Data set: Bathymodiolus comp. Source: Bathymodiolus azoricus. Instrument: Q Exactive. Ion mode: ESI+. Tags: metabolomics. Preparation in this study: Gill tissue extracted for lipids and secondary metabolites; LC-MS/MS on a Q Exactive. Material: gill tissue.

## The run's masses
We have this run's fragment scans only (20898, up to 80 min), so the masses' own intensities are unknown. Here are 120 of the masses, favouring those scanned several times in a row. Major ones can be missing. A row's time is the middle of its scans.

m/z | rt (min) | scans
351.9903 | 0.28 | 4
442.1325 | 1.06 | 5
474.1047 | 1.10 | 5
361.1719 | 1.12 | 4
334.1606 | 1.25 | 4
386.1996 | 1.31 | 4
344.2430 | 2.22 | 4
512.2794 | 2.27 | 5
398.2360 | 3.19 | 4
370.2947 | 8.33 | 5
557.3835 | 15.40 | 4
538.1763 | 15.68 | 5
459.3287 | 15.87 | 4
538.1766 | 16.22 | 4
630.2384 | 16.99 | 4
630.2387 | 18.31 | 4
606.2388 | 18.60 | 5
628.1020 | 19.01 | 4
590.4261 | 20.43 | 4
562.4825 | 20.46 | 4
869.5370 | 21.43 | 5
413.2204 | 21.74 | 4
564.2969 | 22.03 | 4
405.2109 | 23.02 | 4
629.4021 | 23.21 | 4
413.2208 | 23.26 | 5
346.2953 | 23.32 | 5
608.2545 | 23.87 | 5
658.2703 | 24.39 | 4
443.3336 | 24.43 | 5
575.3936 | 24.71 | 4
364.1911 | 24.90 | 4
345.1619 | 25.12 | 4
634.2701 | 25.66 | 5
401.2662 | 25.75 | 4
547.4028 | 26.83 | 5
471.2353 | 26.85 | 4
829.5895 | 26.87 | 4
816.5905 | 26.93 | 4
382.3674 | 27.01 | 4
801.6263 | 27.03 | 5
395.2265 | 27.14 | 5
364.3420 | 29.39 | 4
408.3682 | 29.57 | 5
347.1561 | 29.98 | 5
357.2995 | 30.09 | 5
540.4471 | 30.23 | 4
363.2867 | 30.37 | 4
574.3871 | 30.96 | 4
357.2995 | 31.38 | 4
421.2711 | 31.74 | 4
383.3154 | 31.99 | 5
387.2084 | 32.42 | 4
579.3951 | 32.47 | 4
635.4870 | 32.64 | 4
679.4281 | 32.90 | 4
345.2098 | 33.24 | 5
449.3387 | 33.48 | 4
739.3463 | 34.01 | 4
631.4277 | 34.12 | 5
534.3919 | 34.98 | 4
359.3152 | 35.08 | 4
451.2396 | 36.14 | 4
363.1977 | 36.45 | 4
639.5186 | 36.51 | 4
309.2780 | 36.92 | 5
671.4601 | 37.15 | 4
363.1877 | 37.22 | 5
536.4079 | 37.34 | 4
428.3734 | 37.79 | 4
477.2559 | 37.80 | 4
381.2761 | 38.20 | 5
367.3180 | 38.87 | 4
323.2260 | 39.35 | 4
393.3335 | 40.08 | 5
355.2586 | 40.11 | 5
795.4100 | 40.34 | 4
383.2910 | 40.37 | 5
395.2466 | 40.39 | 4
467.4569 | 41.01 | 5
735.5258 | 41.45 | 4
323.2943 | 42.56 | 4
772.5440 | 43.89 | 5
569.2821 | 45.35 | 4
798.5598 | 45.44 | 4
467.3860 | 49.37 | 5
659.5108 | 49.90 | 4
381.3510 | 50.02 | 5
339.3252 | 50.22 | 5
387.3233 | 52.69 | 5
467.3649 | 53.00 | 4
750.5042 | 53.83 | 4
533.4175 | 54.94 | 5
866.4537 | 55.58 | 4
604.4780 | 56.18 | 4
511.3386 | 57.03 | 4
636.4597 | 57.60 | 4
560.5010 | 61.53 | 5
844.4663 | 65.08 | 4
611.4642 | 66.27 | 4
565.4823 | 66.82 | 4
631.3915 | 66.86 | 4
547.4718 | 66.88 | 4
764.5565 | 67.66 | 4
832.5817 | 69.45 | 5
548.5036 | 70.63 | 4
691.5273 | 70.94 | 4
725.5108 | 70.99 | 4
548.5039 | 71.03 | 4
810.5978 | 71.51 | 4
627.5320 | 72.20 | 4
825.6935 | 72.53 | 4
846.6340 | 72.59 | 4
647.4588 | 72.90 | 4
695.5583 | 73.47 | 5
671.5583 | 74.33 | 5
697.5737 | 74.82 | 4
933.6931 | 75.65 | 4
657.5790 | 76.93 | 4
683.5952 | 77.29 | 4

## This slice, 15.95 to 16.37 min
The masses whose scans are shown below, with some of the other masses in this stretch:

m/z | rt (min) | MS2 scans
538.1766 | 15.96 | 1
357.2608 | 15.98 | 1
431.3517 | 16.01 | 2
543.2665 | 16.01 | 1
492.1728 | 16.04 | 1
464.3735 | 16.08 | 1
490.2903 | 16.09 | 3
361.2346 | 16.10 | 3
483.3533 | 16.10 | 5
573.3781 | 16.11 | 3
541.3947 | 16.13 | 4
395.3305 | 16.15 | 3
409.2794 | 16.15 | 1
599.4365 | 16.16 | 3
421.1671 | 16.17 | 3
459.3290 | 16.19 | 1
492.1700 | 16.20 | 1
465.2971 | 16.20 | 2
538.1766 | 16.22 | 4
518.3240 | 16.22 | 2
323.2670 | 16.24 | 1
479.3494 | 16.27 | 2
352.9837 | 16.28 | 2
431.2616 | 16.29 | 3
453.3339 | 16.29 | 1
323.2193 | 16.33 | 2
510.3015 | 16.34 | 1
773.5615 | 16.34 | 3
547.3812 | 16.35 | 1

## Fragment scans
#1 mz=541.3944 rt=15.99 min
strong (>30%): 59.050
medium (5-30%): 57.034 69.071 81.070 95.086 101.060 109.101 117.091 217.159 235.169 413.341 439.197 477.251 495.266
Likely PPG (9), CC(O)COC(C)COC(C)COC(C)COC(C)COC(C)COC(C)COC(C)COC(C)CO (C27H56O10, [M+H]+). Likely class: Organooxygen compounds. This scan alone may not settle the call.
Possible structures for C27H56O10 [M+H]+ (probability): 72% PPG (9), CC(O)COC(C)COC(C)COC(C)COC(C)COC(C)COC(C)COC(C)COC(C)CO; 28% other
Peak assignments: 57.034 C3H5O+; 59.050 C3H7O+; 69.071 C5H9+; 81.070 C6H9+; 95.086 C7H11+; 101.060 C5H9O2+; 109.101 C8H13+; 117.091 C6H13O2+; 217.159 C15H21O+; 235.169 C15H23O2+

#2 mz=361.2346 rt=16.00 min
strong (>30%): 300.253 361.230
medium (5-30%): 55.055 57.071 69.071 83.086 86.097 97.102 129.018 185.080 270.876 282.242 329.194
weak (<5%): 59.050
By mass alone: 97.102 C7H13+, 86.097 C5H12N+, 83.086 C6H11+, 69.071 C5H9+, 59.050 C3H7O+, 57.071 C4H9+, 55.055 C4H7+.

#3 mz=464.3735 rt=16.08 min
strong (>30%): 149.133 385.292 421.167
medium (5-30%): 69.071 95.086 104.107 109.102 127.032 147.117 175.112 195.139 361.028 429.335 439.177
Ion formula probably C28H50NO4+.

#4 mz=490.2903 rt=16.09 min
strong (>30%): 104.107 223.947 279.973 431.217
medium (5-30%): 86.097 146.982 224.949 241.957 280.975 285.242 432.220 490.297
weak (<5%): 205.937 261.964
Ion formula C22H46NNaO7P+; adduct and structure open. Likely class: Glycerophospholipids.
Peak assignments: 86.097 C5H12N+; 104.107 C5H14NO+; 146.982 C2H5NaO4P+; 285.242 C17H33O3+; 431.217 C19H37NaO7P+ (C3H9N lost); 490.297 C22H46NNaO7P+ (precursor)

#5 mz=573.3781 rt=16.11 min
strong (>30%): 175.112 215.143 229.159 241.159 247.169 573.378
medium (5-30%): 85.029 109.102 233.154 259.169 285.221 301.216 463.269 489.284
Ion C34H53O7+, likely [M+H]+ of C34H52O7; structure open.
Peak assignments: 85.029 C4H5O2+; 109.102 C8H13+; 175.112 C12H15O+; 215.143 C15H19O+; 229.159 C16H21O+; 233.154 C15H21O2+; 241.159 C17H21O+; 247.169 C16H23O2+; 259.169 C17H23O2+; 463.269 C26H39O7+; 489.284 C28H41O7+ (C6H12 lost); 573.378 C34H53O7+ (precursor)

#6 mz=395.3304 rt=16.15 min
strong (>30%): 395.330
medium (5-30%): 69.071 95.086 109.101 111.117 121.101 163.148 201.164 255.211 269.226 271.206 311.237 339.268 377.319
Ion formula probably C28H43O+.
Peak assignments: 69.071 C5H9+; 95.086 C7H11+; 109.101 C8H13+; 111.117 C8H15+; 121.101 C9H13+; 163.148 C12H19+; 201.164 C15H21+; 255.211 C19H27+; 269.226 C20H29+; 271.206 C19H27O+; 311.237 C22H31O+ (C6H12 lost); 339.268 C24H35O+ (C4H8 lost); 395.330 C28H43O+ (precursor)

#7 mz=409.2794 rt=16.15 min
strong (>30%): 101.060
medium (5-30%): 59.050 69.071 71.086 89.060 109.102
Ion C20H41O8+, likely [M+H]+ of C20H40O8; structure open.
Possible structures for C20H40O8 [M+H]+ (probability): 5% CC(=O)OCC(C)OCC(C)OCC(C)OCC(C)OCC(C)OCC(C)O (in silico); 5% CC(=O)OC(C)COC(C)COC(C)COC(C)COC(C)COC(C)CO (in silico); 90% other
Peak assignments: 59.050 C3H7O+; 69.071 C5H9+; 71.086 C5H11+; 89.060 C4H9O2+; 101.060 C5H9O2+; 109.102 C8H13+

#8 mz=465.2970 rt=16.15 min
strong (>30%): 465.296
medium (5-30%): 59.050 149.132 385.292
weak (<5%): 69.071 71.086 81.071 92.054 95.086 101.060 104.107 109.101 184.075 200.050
By mass alone: 149.132 C11H17+, 109.101 C8H13+, 104.107 C5H14NO+, 101.060 C5H9O2+, 95.086 C7H11+, 81.071 C6H9+, 71.086 C5H11+, 69.071 C5H9+, 59.050 C3H7O+.

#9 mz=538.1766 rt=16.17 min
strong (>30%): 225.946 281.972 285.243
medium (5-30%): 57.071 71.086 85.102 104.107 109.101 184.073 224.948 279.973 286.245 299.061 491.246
By mass alone: 109.101 C8H13+, 104.107 C5H14NO+, 85.102 C6H13+, 71.086 C5H11+, 57.071 C4H9+.

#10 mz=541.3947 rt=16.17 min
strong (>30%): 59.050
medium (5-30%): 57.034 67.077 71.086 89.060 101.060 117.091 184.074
[M+H]+ of C27H56O10; probably PPG (9), CC(O)COC(C)COC(C)COC(C)COC(C)COC(C)COC(C)COC(C)COC(C)CO or a near isomer. Likely class: Organooxygen compounds.
Possible structures for C27H56O10 [M+H]+ (probability): 44% PPG (9), CC(O)COC(C)COC(C)COC(C)COC(C)COC(C)COC(C)COC(C)COC(C)CO; 56% other
Peak assignments: 57.034 C3H5O+; 59.050 C3H7O+; 71.086 C5H11+; 89.060 C4H9O2+; 101.060 C5H9O2+; 117.091 C6H13O2+

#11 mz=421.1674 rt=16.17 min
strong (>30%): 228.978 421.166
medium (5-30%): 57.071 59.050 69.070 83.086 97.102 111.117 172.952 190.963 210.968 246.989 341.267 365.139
By mass alone: 111.117 C8H15+, 97.102 C7H13+, 83.086 C6H11+, 69.070 C5H9+, 59.050 C3H7O+, 57.071 C4H9+.

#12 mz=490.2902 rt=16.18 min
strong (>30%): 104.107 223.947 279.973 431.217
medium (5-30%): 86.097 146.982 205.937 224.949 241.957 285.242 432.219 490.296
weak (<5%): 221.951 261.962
Ion formula C22H46NNaO7P+; adduct and structure open.
Peak assignments: 86.097 C5H12N+; 104.107 C5H14NO+; 146.982 C2H5NaO4P+; 285.242 C17H33O3+; 431.217 C19H37NaO7P+ (C3H9N lost); 490.296 C22H46NNaO7P+ (precursor)

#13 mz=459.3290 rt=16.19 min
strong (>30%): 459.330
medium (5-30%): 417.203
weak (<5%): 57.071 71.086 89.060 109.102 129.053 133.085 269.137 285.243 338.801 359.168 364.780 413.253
Ion formula probably C23H48NaO7+.

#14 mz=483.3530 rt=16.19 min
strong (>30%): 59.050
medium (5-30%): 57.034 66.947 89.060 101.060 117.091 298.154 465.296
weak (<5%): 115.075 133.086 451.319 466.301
Tentatively PPG (8), CC(O)COC(C)COC(C)COC(C)COC(C)COC(C)COC(C)COC(C)CO (C24H50O9, [M+H]+). Likely class: Organooxygen compounds.
Possible structures for C24H50O9 [M+H]+ (probability): 56% PPG (8), CC(O)COC(C)COC(C)COC(C)COC(C)COC(C)COC(C)COC(C)CO; 44% other
Peak assignments: 57.034 C3H5O+; 59.050 C3H7O+; 89.060 C4H9O2+; 101.060 C5H9O2+; 115.075 C6H11O2+; 117.091 C6H13O2+; 133.086 C6H13O3+

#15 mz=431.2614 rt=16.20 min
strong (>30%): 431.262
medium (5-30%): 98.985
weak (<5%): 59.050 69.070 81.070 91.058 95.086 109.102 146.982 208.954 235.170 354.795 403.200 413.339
Ion formula probably C20H40NaO8+. This ion alone may not settle the call.
Peak assignments: 59.050 C3H7O+; 69.070 C5H9+; 81.070 C6H9+; 95.086 C7H11+; 109.102 C8H13+; 235.170 C15H23O2+; 431.262 C20H40NaO8+ (precursor)

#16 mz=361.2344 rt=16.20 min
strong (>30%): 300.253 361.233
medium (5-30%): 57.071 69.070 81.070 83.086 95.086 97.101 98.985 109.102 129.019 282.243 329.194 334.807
By mass alone: 109.102 C8H13+, 97.101 C7H13+, 95.086 C7H11+, 83.086 C6H11+, 81.070 C6H9+, 69.070 C5H9+, 57.071 C4H9+.

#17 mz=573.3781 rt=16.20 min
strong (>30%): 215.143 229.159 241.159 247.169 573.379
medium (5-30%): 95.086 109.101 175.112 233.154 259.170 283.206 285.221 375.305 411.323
Ion C34H53O7+, likely [M+H]+ of C34H52O7; structure open.
Peak assignments: 95.086 C7H11+; 109.101 C8H13+; 175.112 C12H15O+; 215.143 C15H19O+; 229.159 C16H21O+; 233.154 C15H21O2+; 241.159 C17H21O+; 247.169 C16H23O2+; 259.170 C17H23O2+; 283.206 C20H27O+; 375.305 C28H39+; 573.379 C34H53O7+ (precursor)

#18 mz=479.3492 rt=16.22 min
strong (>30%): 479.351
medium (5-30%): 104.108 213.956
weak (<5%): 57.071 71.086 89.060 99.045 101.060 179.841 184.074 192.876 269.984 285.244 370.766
By mass alone: 104.108 C5H14NO+, 101.060 C5H9O2+, 99.045 C5H7O2+, 89.060 C4H9O2+, 71.086 C5H11+, 57.071 C4H9+.

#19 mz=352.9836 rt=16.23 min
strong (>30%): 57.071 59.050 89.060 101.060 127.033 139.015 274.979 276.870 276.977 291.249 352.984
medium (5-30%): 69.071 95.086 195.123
By mass alone: 101.060 C5H9O2+, 95.086 C7H11+, 89.060 C4H9O2+, 69.071 C5H9+, 59.050 C3H7O+, 57.071 C4H9+.

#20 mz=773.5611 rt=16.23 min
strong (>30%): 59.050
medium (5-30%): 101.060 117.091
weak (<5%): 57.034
Likely CC(O)COC(C)COC(C)COC(C)COC(C)COC(C)COC(C)COC(C)COC(C)COC(C)COC(C)COC(C)COC(C)CO (C39H80O14, [M+H]+). Likely class: Organooxygen compounds.
Possible structures for C39H80O14 [M+H]+ (probability): 77% CC(O)COC(C)COC(C)COC(C)COC(C)COC(C)COC(C)COC(C)COC(C)COC(C)COC(C)COC(C)COC(C)CO; 23% other
Peak assignments: 57.034 C3H5O+; 59.050 C3H7O+; 101.060 C5H9O2+; 117.091 C6H13O2+

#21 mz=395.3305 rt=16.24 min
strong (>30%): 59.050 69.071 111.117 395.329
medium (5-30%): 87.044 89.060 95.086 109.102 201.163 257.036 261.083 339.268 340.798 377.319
Formula candidates: C28H43O+, score 0.92. Assuming C28H43O+: peaks explained: 111.117 C8H15+, 109.102 C8H13+, 95.086 C7H11+, 69.071 C5H9+, 59.050 C3H7O+.

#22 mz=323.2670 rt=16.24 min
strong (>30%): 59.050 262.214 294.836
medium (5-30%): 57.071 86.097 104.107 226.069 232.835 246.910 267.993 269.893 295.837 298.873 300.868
By mass alone: 104.107 C5H14NO+, 86.097 C5H12N+, 59.050 C3H7O+, 57.071 C4H9+.

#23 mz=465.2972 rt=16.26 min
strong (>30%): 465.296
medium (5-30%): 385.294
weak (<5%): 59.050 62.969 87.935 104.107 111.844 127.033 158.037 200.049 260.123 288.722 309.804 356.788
By mass alone: 104.107 C5H14NO+, 59.050 C3H7O+.

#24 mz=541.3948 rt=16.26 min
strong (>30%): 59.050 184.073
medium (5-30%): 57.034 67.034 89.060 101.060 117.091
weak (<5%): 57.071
By mass alone: 117.091 C6H13O2+, 101.060 C5H9O2+, 89.060 C4H9O2+, 59.050 C3H7O+, 57.034 C3H5O+.

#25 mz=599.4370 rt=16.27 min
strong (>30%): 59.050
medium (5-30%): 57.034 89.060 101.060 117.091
Tentatively CC(O)COC(C)COC(C)COC(C)COC(C)COCC(C)OCC(C)OCC(C)OCC(C)OCC(C)O or a related isomer (C30H62O11, [M+H]+). Likely class: Organooxygen compounds.
Peak assignments: 57.034 C3H5O+; 59.050 C3H7O+; 89.060 C4H9O2+; 101.060 C5H9O2+; 117.091 C6H13O2+

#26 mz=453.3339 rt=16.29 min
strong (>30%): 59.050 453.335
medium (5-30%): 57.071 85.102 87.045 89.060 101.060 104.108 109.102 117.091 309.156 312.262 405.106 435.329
By mass alone: 117.091 C6H13O2+, 109.102 C8H13+, 104.108 C5H14NO+, 101.060 C5H9O2+, 89.060 C4H9O2+, 87.045 C4H7O2+, 85.102 C6H13+, 59.050 C3H7O+, 57.071 C4H9+.

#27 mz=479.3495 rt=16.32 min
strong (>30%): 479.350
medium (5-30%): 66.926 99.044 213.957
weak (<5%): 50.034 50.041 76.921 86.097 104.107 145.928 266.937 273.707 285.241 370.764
By mass alone: 104.107 C5H14NO+, 99.044 C5H7O2+, 86.097 C5H12N+.

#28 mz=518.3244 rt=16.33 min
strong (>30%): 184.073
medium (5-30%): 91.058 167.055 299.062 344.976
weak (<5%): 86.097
Probably LPC 18:3, C26H48NO7P, as [M+H]+.
Peak assignments: 86.097 C5H12N+; 184.073 C5H15NO4P+

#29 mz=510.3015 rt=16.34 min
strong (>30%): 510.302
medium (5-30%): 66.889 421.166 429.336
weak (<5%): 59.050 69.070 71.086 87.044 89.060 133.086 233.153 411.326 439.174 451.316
By mass alone: 89.060 C4H9O2+, 87.044 C4H7O2+, 71.086 C5H11+, 69.070 C5H9+, 59.050 C3H7O+.

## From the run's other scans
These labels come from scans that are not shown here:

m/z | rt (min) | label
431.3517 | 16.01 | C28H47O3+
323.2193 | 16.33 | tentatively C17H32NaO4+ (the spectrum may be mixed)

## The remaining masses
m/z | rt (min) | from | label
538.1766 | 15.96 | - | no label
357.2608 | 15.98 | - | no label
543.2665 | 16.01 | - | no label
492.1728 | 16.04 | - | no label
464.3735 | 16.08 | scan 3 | tentatively C28H50NO4+
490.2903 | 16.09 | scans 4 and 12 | C22H46NNaO7P+
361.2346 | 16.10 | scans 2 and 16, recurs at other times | no label (perhaps background, or a peak's tail)
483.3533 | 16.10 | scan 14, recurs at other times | tentatively PPG (8), C24H50O9 [M+H]+, usually a lab contaminant (perhaps background, or a peak's tail)
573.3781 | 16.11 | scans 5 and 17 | probably C34H52O7 [M+H]+
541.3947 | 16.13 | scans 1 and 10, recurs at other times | likely PPG (9), C27H56O10 [M+H]+, usually a lab contaminant (perhaps background, or a peak's tail)
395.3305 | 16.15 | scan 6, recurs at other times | tentatively C28H43O+ (perhaps background, or a peak's tail)
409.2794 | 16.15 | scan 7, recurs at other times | probably C20H40O8 [M+H]+ (perhaps background, or a peak's tail)
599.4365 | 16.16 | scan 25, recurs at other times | tentatively CC(O)COC(C)COC(C)COC(C)COC(C)COCC(C)OCC(C)OCC(C)OCC(C)OCC(C)O or an isomer, C30H62O11 [M+H]+, usually a lab contaminant (perhaps background, or a peak's tail)
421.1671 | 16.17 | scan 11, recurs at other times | no label (perhaps background, or a peak's tail)
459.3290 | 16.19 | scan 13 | tentatively C23H48NaO7+
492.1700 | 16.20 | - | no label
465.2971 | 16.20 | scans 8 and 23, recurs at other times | no label (perhaps background, or a peak's tail)
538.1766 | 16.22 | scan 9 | no label
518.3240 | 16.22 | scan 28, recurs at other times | likely LPC 18:3, C26H48NO7P [M+H]+ (perhaps background, or a peak's tail)
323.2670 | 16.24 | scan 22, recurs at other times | no label (perhaps background, or a peak's tail)
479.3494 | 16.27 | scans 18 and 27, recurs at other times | no label (perhaps background, or a peak's tail)
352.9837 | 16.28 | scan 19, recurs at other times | no label (perhaps background, or a peak's tail)
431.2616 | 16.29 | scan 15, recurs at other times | tentatively C20H40NaO8+ (perhaps background, or a peak's tail)
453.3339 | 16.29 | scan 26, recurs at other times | no label (perhaps background, or a peak's tail)
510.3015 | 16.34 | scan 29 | no label
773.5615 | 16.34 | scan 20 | likely CC(O)COC(C)COC(C)COC(C)COC(C)COC(C)COC(C)COC(C)COC(C)COC(C)COC(C)COC(C)COC(C)CO, C39H80O14 [M+H]+, usually a lab contaminant
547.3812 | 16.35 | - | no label